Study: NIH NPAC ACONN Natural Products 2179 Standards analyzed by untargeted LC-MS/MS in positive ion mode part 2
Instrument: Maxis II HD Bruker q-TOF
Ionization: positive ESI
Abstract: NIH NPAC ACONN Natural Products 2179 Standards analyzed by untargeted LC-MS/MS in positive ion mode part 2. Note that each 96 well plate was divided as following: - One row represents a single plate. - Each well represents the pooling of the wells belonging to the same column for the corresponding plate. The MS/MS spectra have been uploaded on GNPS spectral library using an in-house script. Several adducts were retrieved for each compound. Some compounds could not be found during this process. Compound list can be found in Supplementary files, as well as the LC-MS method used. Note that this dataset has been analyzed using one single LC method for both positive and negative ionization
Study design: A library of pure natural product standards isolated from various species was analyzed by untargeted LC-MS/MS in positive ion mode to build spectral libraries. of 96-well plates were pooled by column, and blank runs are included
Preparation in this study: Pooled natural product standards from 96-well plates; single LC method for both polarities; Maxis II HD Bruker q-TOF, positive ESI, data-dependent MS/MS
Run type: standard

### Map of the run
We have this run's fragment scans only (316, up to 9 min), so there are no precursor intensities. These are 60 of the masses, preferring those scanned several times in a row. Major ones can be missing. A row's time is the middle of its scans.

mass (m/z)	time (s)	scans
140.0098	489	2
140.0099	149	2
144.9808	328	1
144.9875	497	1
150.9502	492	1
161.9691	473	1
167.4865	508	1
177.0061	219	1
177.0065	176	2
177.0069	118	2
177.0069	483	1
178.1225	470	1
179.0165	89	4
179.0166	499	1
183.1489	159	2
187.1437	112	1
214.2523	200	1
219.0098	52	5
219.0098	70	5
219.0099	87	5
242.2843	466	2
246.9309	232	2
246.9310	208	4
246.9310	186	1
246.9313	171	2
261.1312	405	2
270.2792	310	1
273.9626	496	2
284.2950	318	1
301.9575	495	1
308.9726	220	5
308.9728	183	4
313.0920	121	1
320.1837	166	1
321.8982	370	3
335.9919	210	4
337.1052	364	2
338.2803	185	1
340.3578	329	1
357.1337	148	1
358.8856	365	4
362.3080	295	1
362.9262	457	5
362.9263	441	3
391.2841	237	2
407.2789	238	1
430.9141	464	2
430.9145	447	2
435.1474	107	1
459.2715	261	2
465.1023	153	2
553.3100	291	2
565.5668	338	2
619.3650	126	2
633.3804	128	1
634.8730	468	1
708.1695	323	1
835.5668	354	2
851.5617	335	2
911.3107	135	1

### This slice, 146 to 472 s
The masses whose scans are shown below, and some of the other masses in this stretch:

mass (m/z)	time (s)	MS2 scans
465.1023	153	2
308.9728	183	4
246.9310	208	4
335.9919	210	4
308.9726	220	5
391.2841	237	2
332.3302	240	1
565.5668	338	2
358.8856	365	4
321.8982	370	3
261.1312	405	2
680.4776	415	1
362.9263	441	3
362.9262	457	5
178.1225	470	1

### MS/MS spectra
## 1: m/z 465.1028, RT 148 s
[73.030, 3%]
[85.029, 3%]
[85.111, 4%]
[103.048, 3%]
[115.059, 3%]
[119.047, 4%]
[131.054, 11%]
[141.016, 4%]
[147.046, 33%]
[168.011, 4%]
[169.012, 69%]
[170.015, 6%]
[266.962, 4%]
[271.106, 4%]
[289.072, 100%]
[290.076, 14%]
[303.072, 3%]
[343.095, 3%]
Ion formula C21H21O12+; adduct and structure open. Confidence 1.00.

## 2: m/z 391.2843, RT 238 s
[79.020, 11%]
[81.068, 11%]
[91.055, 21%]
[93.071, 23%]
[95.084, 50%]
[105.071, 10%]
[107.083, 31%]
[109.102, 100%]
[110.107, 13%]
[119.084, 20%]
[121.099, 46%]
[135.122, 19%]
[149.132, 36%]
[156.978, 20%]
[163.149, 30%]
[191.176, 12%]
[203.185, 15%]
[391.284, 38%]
Ion formula C24H39O4+; adduct and structure open. Confidence 0.97.

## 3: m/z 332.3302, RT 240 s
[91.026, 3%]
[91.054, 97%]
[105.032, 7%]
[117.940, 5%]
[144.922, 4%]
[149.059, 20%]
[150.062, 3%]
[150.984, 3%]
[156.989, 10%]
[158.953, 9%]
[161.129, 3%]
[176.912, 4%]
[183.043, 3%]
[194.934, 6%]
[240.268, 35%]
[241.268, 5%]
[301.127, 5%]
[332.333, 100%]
Ion formula C23H42N+; adduct and structure open. Confidence 1.00. Likely class: Benzene and substituted derivatives.

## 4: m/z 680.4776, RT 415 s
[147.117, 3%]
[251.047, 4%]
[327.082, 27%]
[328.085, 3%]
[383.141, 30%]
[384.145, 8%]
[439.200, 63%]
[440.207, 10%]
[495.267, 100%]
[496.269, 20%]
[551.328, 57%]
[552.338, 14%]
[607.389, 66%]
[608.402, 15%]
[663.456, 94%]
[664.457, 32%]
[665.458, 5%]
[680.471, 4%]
Ion formula C42H67NO4P+; adduct and structure open. Confidence 0.94.

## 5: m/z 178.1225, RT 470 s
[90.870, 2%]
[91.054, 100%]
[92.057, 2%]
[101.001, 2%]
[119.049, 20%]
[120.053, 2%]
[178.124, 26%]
Ion formula C11H16NO+; adduct and structure open. Confidence 0.99.
Ranked candidates for C11H16NO [M]+: 0.21 (2-formylphenyl)methyl-trimethylazanium, C[N+](C)(C)Cc1ccccc1C=O; 0.21 (4-formylphenyl)methyl-trimethylazanium, C[N+](C)(C)Cc1ccc(C=O)cc1; 0.05 trimethyl-(2-oxo-1-phenylethyl)azanium, C[N+](C)(C)C(C=O)c1ccccc1; 0.05 trimethyl(phenacyl)azanium, C[N+](C)(C)CC(=O)c1ccccc1; 0.48 something else

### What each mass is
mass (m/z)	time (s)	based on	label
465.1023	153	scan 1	C21H21O12+
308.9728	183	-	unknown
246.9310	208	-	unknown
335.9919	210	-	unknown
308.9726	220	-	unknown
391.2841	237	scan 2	C24H39O4+
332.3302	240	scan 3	C23H42N+
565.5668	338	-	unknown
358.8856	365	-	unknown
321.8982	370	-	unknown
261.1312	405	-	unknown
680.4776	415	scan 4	C42H67NO4P+
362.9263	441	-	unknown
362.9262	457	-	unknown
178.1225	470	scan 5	C11H16NO+